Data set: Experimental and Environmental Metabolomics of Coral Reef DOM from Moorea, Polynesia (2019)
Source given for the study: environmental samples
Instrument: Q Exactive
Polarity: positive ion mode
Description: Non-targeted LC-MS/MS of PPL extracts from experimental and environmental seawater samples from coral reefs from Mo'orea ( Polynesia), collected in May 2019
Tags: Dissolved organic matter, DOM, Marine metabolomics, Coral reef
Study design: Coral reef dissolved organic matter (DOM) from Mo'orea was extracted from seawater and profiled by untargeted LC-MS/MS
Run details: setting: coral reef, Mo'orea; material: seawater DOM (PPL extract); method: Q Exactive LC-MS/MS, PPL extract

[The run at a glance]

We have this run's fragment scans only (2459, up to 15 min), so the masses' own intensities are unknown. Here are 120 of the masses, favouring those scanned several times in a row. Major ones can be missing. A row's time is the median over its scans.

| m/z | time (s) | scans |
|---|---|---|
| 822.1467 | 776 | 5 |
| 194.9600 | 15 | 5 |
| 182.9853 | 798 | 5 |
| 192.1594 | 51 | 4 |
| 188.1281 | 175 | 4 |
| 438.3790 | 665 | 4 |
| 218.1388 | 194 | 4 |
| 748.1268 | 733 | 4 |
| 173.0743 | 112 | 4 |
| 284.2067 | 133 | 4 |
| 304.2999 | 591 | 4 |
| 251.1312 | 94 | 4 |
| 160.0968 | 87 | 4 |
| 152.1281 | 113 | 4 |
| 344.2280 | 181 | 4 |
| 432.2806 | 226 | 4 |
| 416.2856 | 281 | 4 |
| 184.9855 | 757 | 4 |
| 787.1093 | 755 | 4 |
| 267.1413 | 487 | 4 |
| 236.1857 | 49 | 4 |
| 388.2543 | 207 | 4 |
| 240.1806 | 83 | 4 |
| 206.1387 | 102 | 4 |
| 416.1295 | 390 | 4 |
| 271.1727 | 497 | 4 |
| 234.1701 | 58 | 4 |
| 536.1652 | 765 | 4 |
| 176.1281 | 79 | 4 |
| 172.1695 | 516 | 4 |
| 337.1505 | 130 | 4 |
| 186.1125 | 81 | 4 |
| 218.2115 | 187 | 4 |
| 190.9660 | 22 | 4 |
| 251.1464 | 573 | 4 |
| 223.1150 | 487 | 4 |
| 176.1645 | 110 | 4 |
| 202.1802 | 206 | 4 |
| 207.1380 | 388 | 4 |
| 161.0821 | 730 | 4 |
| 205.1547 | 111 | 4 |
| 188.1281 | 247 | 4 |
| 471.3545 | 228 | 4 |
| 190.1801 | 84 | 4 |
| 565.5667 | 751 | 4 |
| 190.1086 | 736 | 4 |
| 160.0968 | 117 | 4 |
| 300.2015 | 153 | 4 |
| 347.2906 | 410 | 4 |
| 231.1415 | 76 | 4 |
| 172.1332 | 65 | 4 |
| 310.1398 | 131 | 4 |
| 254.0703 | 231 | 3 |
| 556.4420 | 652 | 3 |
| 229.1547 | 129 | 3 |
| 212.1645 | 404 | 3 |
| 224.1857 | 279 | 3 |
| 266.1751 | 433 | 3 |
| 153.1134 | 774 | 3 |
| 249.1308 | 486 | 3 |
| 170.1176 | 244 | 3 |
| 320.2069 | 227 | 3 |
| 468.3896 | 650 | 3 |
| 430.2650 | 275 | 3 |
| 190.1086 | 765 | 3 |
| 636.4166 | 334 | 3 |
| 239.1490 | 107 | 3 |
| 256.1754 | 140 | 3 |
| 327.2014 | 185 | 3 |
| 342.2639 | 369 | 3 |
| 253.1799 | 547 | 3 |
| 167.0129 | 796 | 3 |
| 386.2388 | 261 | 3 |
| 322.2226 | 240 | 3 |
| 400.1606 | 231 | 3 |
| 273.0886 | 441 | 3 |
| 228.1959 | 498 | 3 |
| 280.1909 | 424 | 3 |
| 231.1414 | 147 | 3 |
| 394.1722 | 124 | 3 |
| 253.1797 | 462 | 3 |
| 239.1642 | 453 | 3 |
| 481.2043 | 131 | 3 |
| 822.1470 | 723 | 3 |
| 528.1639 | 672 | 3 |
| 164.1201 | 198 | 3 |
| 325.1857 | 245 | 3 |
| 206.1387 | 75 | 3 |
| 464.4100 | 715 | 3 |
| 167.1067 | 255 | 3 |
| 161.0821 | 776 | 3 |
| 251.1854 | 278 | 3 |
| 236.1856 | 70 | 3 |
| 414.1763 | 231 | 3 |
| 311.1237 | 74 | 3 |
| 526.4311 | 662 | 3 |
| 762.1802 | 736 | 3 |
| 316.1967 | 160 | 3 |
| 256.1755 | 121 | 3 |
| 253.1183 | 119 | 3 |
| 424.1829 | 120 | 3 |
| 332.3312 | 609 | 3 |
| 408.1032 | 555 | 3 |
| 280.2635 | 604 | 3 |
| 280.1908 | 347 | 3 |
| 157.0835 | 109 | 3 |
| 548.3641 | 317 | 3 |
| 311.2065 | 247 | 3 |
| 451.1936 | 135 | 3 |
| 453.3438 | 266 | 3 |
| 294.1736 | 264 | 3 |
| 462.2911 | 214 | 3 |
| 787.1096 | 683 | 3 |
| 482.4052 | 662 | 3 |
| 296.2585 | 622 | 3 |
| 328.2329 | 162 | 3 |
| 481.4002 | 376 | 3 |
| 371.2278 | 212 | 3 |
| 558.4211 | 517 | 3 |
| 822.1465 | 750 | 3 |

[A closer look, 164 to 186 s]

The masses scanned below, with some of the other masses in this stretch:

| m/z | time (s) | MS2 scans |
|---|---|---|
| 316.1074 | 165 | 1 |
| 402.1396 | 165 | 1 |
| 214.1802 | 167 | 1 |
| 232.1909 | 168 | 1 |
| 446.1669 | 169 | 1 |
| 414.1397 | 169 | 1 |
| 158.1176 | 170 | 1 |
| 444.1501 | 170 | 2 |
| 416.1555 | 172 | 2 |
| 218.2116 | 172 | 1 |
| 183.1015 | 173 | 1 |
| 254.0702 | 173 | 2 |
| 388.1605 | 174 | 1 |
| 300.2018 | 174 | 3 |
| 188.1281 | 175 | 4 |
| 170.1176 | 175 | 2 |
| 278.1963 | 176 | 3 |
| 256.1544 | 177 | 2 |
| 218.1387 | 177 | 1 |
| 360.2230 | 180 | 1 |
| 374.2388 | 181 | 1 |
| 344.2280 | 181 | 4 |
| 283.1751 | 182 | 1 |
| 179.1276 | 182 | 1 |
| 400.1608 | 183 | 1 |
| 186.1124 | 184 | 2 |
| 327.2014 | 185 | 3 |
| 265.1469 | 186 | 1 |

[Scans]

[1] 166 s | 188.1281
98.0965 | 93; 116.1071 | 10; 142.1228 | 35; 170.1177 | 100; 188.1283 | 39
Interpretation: The ion is C9H18NO3+.
Peak formulas, by exact mass: m/z 98.0965 C6H12N+ (loss of C3H6O3) | m/z 116.1071 C6H14NO+ (loss of C3H4O2) | m/z 142.1228 C8H16NO+ (loss of CH2O2) | m/z 170.1177 C9H16NO2+ (loss of H2O) | m/z 188.1283 C9H18NO3+ (precursor)

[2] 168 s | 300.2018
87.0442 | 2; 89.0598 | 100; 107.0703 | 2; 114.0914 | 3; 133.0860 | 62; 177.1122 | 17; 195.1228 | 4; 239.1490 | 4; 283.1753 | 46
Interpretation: [M+NH4]+ of C12H26O7: Hexaethylene glycol, OCCOCCOCCOCCOCCOCCO. Likely class: Organooxygen compounds.
Possible structures for C12H26O7 [M+NH4]+ (probability): Hexaethylene glycol, OCCOCCOCCOCCOCCOCCO: 95% | other: 5%
Peak formulas, by exact mass: m/z 89.0598 C4H9O2+ (*CCOCCO) | m/z 133.0860 C6H13O3+ (*CCOCCOCCO) | m/z 195.1228 C8H19O5+ (*OCCOCCOCCOCCO) | m/z 283.1753 C12H27O7+ (loss of NH3)

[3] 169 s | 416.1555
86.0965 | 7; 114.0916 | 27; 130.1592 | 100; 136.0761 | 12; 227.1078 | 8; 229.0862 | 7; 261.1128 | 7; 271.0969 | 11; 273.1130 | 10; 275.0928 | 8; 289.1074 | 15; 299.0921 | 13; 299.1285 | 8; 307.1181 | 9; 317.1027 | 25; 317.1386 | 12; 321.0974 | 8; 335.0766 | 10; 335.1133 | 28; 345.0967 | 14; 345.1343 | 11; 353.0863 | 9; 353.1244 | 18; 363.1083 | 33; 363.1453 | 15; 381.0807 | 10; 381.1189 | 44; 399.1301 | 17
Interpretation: The ion is C18H26NO10+.
Peak formulas, by exact mass: m/z 261.1128 C15H17O4+ | m/z 271.0969 C16H15O4+ | m/z 273.1130 C16H17O4+ | m/z 289.1074 C16H17O5+ | m/z 299.0921 C17H15O5+ | m/z 307.1181 C16H19O6+ | m/z 317.1027 C17H17O6+ | m/z 321.0974 C16H17O7+ | m/z 335.0766 C16H15O8+ | m/z 335.1133 C17H19O7+ | m/z 345.0967 C18H17O7+ | m/z 353.0863 C16H17O9+ | m/z 363.1083 C18H19O8+ (loss of 2 H2O + NH3) | m/z 381.1189 C18H21O9+ (loss of H2O + NH3)

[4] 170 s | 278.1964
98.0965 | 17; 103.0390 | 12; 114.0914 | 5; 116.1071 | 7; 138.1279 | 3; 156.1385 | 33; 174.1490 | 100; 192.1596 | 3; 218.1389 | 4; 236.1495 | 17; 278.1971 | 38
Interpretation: The ion is C13H28NO5+. Likely class: Carboxylic acids and derivatives.
Peak formulas, by exact mass: m/z 98.0965 C6H12N+ | m/z 103.0390 C4H7O3+ | m/z 114.0914 C6H12NO+ | m/z 116.1071 C6H14NO+ | m/z 156.1385 C9H18NO+ | m/z 174.1490 C9H20NO2+ | m/z 236.1495 C10H22NO5+ (loss of C3H6) | m/z 278.1971 C13H28NO5+ (precursor)

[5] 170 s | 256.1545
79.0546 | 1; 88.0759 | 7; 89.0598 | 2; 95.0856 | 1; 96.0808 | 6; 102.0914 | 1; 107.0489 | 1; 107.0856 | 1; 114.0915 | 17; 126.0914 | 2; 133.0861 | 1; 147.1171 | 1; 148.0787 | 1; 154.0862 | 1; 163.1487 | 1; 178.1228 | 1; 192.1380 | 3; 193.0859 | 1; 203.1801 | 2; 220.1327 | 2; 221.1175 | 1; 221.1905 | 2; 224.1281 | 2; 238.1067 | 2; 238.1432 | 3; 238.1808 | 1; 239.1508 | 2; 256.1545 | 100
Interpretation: The ion is C13H22NO4+.
Peak formulas, by exact mass: m/z 79.0546 C6H7+ | m/z 88.0759 C4H10NO+ | m/z 89.0598 C4H9O2+ | m/z 95.0856 C7H11+ | m/z 96.0808 C6H10N+ | m/z 102.0914 C5H12NO+ | m/z 107.0489 C7H7O+ | m/z 107.0856 C8H11+ | m/z 114.0915 C6H12NO+ | m/z 126.0914 C7H12NO+ | m/z 133.0861 C6H13O3+ | m/z 147.1171 C11H15+ | m/z 154.0862 C8H12NO2+ | m/z 163.1487 C12H19+ (loss of CH3NO4) | m/z 178.1228 C11H16NO+ (loss of C2H6O3) | m/z 192.1380 C12H18NO+ (loss of CH2O2 + H2O) | m/z 193.0859 C11H13O3+ | m/z 220.1327 C13H18NO2+ (loss of 2 H2O) | m/z 221.1175 C13H17O3+ (loss of H2O + NH3) | m/z 224.1281 C12H18NO3+ (loss of CH4O) | m/z 238.1432 C13H20NO3+ (loss of H2O) | m/z 256.1545 C13H22NO4+ (precursor)

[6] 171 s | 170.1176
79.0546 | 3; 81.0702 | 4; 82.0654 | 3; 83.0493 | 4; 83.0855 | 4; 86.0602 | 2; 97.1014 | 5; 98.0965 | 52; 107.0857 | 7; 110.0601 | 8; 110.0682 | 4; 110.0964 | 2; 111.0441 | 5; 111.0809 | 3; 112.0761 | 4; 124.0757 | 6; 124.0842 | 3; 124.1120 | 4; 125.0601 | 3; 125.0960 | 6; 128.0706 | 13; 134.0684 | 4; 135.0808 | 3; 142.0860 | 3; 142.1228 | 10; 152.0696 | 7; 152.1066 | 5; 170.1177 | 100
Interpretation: The ion is C9H16NO2+.
Peak formulas, by exact mass: m/z 79.0546 C6H7+ (loss of C3H9NO2) | m/z 81.0702 C6H9+ (loss of C3H7NO2) | m/z 82.0654 C5H8N+ (loss of C4H8O2) | m/z 83.0493 C5H7O+ (loss of C4H9NO) | m/z 83.0855 C6H11+ (loss of C3H5NO2) | m/z 86.0602 C4H8NO+ (loss of C5H8O) | m/z 97.1014 C7H13+ (loss of C2H3NO2) | m/z 98.0965 C6H12N+ (loss of C3H4O2) | m/z 107.0857 C8H11+ (loss of CH5NO2) | m/z 110.0601 C6H8NO+ (loss of C3H8O) | m/z 110.0964 C7H12N+ (loss of C2H4O2) | m/z 111.0441 C6H7O2+ (loss of C3H9N) | m/z 111.0809 C7H11O+ (loss of C2H5NO) | m/z 112.0761 C6H10NO+ (loss of C3H6O) | m/z 124.0757 C7H10NO+ (loss of C2H6O) | m/z 124.1120 C8H14N+ (loss of CH2O2) | m/z 125.0601 C7H9O2+ (loss of C2H7N) | m/z 125.0960 C8H13O+ (loss of CH3NO) | m/z 128.0706 C6H10NO2+ (loss of C3H6) | m/z 135.0808 C9H11O+ (loss of H2O + NH3) | m/z 142.0860 C7H12NO2+ (loss of C2H4) | m/z 142.1228 C8H16NO+ (loss of CO) | m/z 152.1066 C9H14NO+ (loss of H2O) | m/z 170.1177 C9H16NO2+ (precursor)

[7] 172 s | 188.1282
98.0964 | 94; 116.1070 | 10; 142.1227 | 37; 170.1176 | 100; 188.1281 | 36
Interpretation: The ion is C9H18NO3+.
Peak formulas, by exact mass: m/z 98.0964 C6H12N+ (loss of C3H6O3) | m/z 116.1070 C6H14NO+ (loss of C3H4O2) | m/z 142.1227 C8H16NO+ (loss of CH2O2) | m/z 170.1176 C9H16NO2+ (loss of H2O) | m/z 188.1281 C9H18NO3+ (precursor)

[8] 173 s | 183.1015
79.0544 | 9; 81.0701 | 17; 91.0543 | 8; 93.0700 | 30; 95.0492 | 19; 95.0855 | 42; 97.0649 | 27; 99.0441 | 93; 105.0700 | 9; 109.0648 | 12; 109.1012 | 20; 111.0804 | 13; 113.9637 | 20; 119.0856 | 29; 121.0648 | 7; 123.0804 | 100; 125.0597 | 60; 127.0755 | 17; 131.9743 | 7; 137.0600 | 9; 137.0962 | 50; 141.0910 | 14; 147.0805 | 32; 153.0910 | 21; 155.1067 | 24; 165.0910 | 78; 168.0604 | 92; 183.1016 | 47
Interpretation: The ion is C10H15O3+.
Peak formulas, by exact mass: m/z 79.0544 C6H7+ | m/z 81.0701 C6H9+ | m/z 91.0543 C7H7+ (loss of C3H8O3) | m/z 93.0700 C7H9+ (loss of C3H6O3) | m/z 95.0492 C6H7O+ (loss of C4H8O2) | m/z 95.0855 C7H11+ (loss of C3H4O3) | m/z 97.0649 C6H9O+ (loss of C4H6O2) | m/z 99.0441 C5H7O2+ (loss of C5H8O) | m/z 105.0700 C8H9+ (loss of C2H6O3) | m/z 109.0648 C7H9O+ (loss of C3H6O2) | m/z 109.1012 C8H13+ (loss of C2H2O3) | m/z 111.0804 C7H11O+ (loss of C3H4O2) | m/z 119.0856 C9H11+ (loss of CH2O2 + H2O) | m/z 121.0648 C8H9O+ (loss of C2H6O2) | m/z 123.0804 C8H11O+ (loss of C2H4O2) | m/z 125.0597 C7H9O2+ (loss of C3H6O) | m/z 127.0755 C7H11O2+ (loss of C3H4O) | m/z 137.0600 C8H9O2+ (loss of C2H6O) | m/z 137.0962 C9H13O+ (loss of CH2O2) | m/z 141.0910 C8H13O2+ (loss of C2H2O) | m/z 147.0805 C10H11O+ (loss of 2 H2O) | m/z 153.0910 C9H13O2+ (loss of CH2O) | m/z 155.1067 C9H15O2+ (loss of CO) | m/z 165.0910 C10H13O2+ (loss of H2O) | m/z 183.1016 C10H15O3+ (precursor)

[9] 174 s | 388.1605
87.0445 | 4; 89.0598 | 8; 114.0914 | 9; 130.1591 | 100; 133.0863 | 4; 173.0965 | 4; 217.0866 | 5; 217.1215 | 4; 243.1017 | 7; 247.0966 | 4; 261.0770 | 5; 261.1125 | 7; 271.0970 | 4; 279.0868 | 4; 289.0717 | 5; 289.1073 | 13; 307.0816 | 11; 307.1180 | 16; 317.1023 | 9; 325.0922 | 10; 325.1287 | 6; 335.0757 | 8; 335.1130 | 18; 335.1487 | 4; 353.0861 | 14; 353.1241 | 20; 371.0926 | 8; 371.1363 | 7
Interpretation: The ion is C17H26NO9+.
Peak formulas, by exact mass: m/z 87.0445 C4H7O2+ | m/z 89.0598 C4H9O2+ | m/z 133.0863 C6H13O3+ | m/z 173.0965 C12H13O+ | m/z 217.1215 C14H17O2+ | m/z 243.1017 C15H15O3+ | m/z 247.0966 C14H15O4+ | m/z 261.1125 C15H17O4+ | m/z 271.0970 C16H15O4+ | m/z 279.0868 C14H15O6+ | m/z 289.0717 C15H13O6+ | m/z 289.1073 C16H17O5+ | m/z 307.0816 C15H15O7+ | m/z 307.1180 C16H19O6+ | m/z 317.1023 C17H17O6+ | m/z 325.0922 C15H17O8+ | m/z 325.1287 C16H21O7+ (loss of CH5NO2) | m/z 335.1130 C17H19O7+ (loss of 2 H2O + NH3) | m/z 353.1241 C17H21O8+ (loss of H2O + NH3)

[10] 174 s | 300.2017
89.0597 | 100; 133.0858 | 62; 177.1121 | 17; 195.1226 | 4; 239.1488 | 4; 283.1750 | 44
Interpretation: [M+NH4]+ of C12H26O7: Hexaethylene glycol, OCCOCCOCCOCCOCCOCCO. Likely class: Organooxygen compounds.
Possible structures for C12H26O7 [M+NH4]+ (probability): Hexaethylene glycol, OCCOCCOCCOCCOCCOCCO: 95% | other: 5%
Peak formulas, by exact mass: m/z 89.0597 C4H9O2+ (*CCOCCO) | m/z 133.0858 C6H13O3+ (*CCOCCOCCO) | m/z 195.1226 C8H19O5+ (*OCCOCCOCCOCCO) | m/z 283.1750 C12H27O7+ (loss of NH3)

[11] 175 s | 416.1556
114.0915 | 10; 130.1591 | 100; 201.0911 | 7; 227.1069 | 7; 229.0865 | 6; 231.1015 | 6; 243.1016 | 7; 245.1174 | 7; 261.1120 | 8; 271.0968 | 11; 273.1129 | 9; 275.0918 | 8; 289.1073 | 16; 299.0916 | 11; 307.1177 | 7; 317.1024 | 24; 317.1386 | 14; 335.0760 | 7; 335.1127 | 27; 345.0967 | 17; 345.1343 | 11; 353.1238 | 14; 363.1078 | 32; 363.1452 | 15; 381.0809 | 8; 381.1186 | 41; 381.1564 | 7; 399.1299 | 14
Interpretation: The ion is C18H26NO10+.
Peak formulas, by exact mass: m/z 201.0911 C13H13O2+ | m/z 227.1069 C15H15O2+ | m/z 231.1015 C14H15O3+ | m/z 243.1016 C15H15O3+ | m/z 245.1174 C15H17O3+ | m/z 261.1120 C15H17O4+ | m/z 271.0968 C16H15O4+ | m/z 273.1129 C16H17O4+ | m/z 275.0918 C15H15O5+ | m/z 289.1073 C16H17O5+ | m/z 299.0916 C17H15O5+ | m/z 307.1177 C16H19O6+ | m/z 317.1024 C17H17O6+ | m/z 335.0760 C16H15O8+ | m/z 335.1127 C17H19O7+ | m/z 345.0967 C18H17O7+ | m/z 353.1238 C17H21O8+ (loss of CH5NO2) | m/z 363.1078 C18H19O8+ (loss of 2 H2O + NH3) | m/z 381.1186 C18H21O9+ (loss of H2O + NH3) | m/z 399.1299 C18H23O10+ (loss of NH3)

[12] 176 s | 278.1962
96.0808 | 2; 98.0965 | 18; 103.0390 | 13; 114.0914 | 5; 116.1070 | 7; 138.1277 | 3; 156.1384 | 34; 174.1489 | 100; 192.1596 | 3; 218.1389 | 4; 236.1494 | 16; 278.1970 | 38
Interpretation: The ion is C13H28NO5+. Likely class: Carboxylic acids and derivatives.
Peak formulas, by exact mass: m/z 98.0965 C6H12N+ | m/z 103.0390 C4H7O3+ | m/z 114.0914 C6H12NO+ | m/z 116.1070 C6H14NO+ | m/z 156.1384 C9H18NO+ | m/z 174.1489 C9H20NO2+ | m/z 218.1389 C10H20NO4+ (loss of C3H8O) | m/z 236.1494 C10H22NO5+ (loss of C3H6) | m/z 278.1970 C13H28NO5+ (precursor)

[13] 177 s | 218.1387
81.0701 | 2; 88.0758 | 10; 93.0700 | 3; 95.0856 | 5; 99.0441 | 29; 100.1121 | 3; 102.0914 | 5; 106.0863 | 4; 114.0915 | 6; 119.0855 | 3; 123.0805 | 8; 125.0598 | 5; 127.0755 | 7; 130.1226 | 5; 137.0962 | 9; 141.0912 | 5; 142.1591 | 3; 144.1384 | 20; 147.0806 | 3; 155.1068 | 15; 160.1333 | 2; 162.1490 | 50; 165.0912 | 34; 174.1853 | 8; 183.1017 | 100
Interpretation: The ion is C10H20NO4+.
Peak formulas, by exact mass: m/z 95.0856 C7H11+ | m/z 99.0441 C5H7O2+ | m/z 123.0805 C8H11O+ | m/z 125.0598 C7H9O2+ | m/z 127.0755 C7H11O2+ (loss of C3H9NO2) | m/z 137.0962 C9H13O+ | m/z 141.0912 C8H13O2+ (loss of C2H7NO2) | m/z 155.1068 C9H15O2+ (loss of CH5NO2) | m/z 162.1490 C8H20NO2+ (loss of C2O2) | m/z 165.0912 C10H13O2+ (loss of 2 H2O + NH3) | m/z 183.1017 C10H15O3+ (loss of H2O + NH3)

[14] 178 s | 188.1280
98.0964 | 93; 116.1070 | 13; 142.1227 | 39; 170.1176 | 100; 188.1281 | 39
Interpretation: The ion is C9H18NO3+.
Peak formulas, by exact mass: m/z 98.0964 C6H12N+ (loss of C3H6O3) | m/z 116.1070 C6H14NO+ (loss of C3H4O2) | m/z 142.1227 C8H16NO+ (loss of CH2O2) | m/z 170.1176 C9H16NO2+ (loss of H2O) | m/z 188.1281 C9H18NO3+ (precursor)

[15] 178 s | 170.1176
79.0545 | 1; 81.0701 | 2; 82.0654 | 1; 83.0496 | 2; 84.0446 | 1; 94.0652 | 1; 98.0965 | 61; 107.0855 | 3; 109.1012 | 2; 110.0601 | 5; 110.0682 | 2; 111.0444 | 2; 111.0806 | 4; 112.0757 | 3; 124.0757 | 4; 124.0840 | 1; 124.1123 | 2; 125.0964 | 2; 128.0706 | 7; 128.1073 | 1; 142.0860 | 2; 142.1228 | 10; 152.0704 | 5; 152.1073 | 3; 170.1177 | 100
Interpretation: The ion is C9H16NO2+.
Peak formulas, by exact mass: m/z 98.0965 C6H12N+ (loss of C3H4O2) | m/z 107.0855 C8H11+ (loss of CH5NO2) | m/z 110.0601 C6H8NO+ (loss of C3H8O) | m/z 111.0806 C7H11O+ (loss of C2H5NO) | m/z 112.0757 C6H10NO+ (loss of C3H6O) | m/z 124.0757 C7H10NO+ (loss of C2H6O) | m/z 128.0706 C6H10NO2+ (loss of C3H6) | m/z 142.1228 C8H16NO+ (loss of CO) | m/z 152.1073 C9H14NO+ (loss of H2O) | m/z 170.1177 C9H16NO2+ (precursor)

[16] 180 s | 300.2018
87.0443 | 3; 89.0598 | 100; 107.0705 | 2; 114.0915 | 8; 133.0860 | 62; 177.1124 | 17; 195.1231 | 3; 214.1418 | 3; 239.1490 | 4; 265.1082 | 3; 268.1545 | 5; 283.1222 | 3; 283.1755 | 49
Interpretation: [M+NH4]+ of C12H26O7: Hexaethylene glycol, OCCOCCOCCOCCOCCOCCO. Likely class: Organooxygen compounds.
Possible structures for C12H26O7 [M+NH4]+ (probability): Hexaethylene glycol, OCCOCCOCCOCCOCCOCCO: 94% | other: 6%
Peak formulas, by exact mass: m/z 89.0598 C4H9O2+ (*CCOCCO) | m/z 133.0860 C6H13O3+ (*CCOCCOCCO) | m/z 283.1755 C12H27O7+ (loss of NH3)

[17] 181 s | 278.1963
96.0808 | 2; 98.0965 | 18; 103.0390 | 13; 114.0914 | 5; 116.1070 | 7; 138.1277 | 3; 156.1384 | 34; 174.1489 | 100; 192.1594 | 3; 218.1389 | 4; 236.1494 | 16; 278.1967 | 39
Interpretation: The ion is C13H28NO5+. Likely class: Carboxylic acids and derivatives.
Peak formulas, by exact mass: m/z 98.0965 C6H12N+ | m/z 103.0390 C4H7O3+ | m/z 114.0914 C6H12NO+ | m/z 116.1070 C6H14NO+ | m/z 156.1384 C9H18NO+ | m/z 174.1489 C9H20NO2+ | m/z 218.1389 C10H20NO4+ (loss of C3H8O) | m/z 236.1494 C10H22NO5+ (loss of C3H6) | m/z 278.1967 C13H28NO5+ (precursor)

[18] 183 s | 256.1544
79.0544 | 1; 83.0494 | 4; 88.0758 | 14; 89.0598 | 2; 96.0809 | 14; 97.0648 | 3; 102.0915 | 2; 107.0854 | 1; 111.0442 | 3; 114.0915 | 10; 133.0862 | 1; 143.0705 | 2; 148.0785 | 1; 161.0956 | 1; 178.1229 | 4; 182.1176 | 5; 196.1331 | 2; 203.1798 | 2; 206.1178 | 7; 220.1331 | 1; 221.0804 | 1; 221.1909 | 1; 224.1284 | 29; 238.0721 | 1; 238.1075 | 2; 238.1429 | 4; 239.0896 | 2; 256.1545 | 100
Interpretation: The ion is C13H22NO4+.
Peak formulas, by exact mass: m/z 83.0494 C5H7O+ | m/z 88.0758 C4H10NO+ | m/z 89.0598 C4H9O2+ | m/z 96.0809 C6H10N+ | m/z 97.0648 C6H9O+ | m/z 102.0915 C5H12NO+ | m/z 107.0854 C8H11+ | m/z 111.0442 C6H7O2+ | m/z 114.0915 C6H12NO+ | m/z 133.0862 C6H13O3+ | m/z 143.0705 C7H11O3+ | m/z 178.1229 C11H16NO+ (loss of C2H6O3) | m/z 182.1176 C10H16NO2+ (loss of C3H6O2) | m/z 196.1331 C11H18NO2+ (loss of C2H4O2) | m/z 206.1178 C12H16NO2+ | m/z 224.1284 C12H18NO3+ (loss of CH4O) | m/z 238.1429 C13H20NO3+ (loss of H2O) | m/z 256.1545 C13H22NO4+ (precursor)

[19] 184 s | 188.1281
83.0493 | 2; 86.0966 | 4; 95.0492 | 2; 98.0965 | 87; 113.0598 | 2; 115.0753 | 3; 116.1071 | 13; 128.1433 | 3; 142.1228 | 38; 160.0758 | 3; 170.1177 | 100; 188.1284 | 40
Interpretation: The ion is C9H18NO3+.
Peak formulas, by exact mass: m/z 98.0965 C6H12N+ (loss of C3H6O3) | m/z 116.1071 C6H14NO+ (loss of C3H4O2) | m/z 142.1228 C8H16NO+ (loss of CH2O2) | m/z 170.1177 C9H16NO2+ (loss of H2O) | m/z 188.1284 C9H18NO3+ (precursor)

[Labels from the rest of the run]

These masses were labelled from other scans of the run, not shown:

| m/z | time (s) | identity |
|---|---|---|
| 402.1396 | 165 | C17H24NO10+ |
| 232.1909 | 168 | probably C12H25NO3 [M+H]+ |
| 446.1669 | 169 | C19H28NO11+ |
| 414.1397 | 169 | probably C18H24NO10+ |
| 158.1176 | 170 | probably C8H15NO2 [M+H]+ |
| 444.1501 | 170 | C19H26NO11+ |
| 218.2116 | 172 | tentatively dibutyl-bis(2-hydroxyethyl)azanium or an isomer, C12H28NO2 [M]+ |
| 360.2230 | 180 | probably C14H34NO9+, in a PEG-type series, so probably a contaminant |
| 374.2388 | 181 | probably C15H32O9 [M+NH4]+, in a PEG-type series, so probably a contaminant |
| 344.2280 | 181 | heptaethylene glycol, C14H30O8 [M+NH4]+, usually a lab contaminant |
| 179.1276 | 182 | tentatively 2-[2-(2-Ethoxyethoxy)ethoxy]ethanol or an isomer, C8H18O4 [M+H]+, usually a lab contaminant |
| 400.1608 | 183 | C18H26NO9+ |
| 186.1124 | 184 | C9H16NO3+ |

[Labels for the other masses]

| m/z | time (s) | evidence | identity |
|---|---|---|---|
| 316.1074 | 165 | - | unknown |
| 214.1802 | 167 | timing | probably [M+H-H2O]+ of the molecule that gives 232.1909 (C12H25NO3) |
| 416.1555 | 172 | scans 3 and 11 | C18H26NO10+ |
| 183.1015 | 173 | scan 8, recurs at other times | C10H15O3+ (perhaps background, or a peak's tail) |
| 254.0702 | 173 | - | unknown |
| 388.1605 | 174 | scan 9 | C17H26NO9+ |
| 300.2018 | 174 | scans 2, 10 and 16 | Hexaethylene glycol, C12H26O7 [M+NH4]+, usually a lab contaminant |
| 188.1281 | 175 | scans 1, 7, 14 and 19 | C9H18NO3+ |
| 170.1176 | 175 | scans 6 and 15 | C9H16NO2+ |
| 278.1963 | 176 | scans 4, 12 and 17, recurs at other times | C13H28NO5+ (perhaps background, or a peak's tail) |
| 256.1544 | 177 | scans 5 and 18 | C13H22NO4+ |
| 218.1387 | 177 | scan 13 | C10H20NO4+ |
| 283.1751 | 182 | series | probably an ethoxylated polymer, one of a series with steps of C2H4O |
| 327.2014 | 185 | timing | probably [M+H]+ of the molecule that gives 344.2280 (heptaethylene glycol), usually a lab contaminant |
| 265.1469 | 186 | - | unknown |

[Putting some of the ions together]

- At 168 s, 2 masses probably come from one molecule, C12H25NO3: 232.1909 [M+H]+ and 214.1802 [M+H-H2O]+.
- At 181 s, 2 masses probably come from one molecule, heptaethylene glycol (C14H30O8), usually a lab contaminant: 344.2280 [M+NH4]+ and 327.2014 [M+H]+.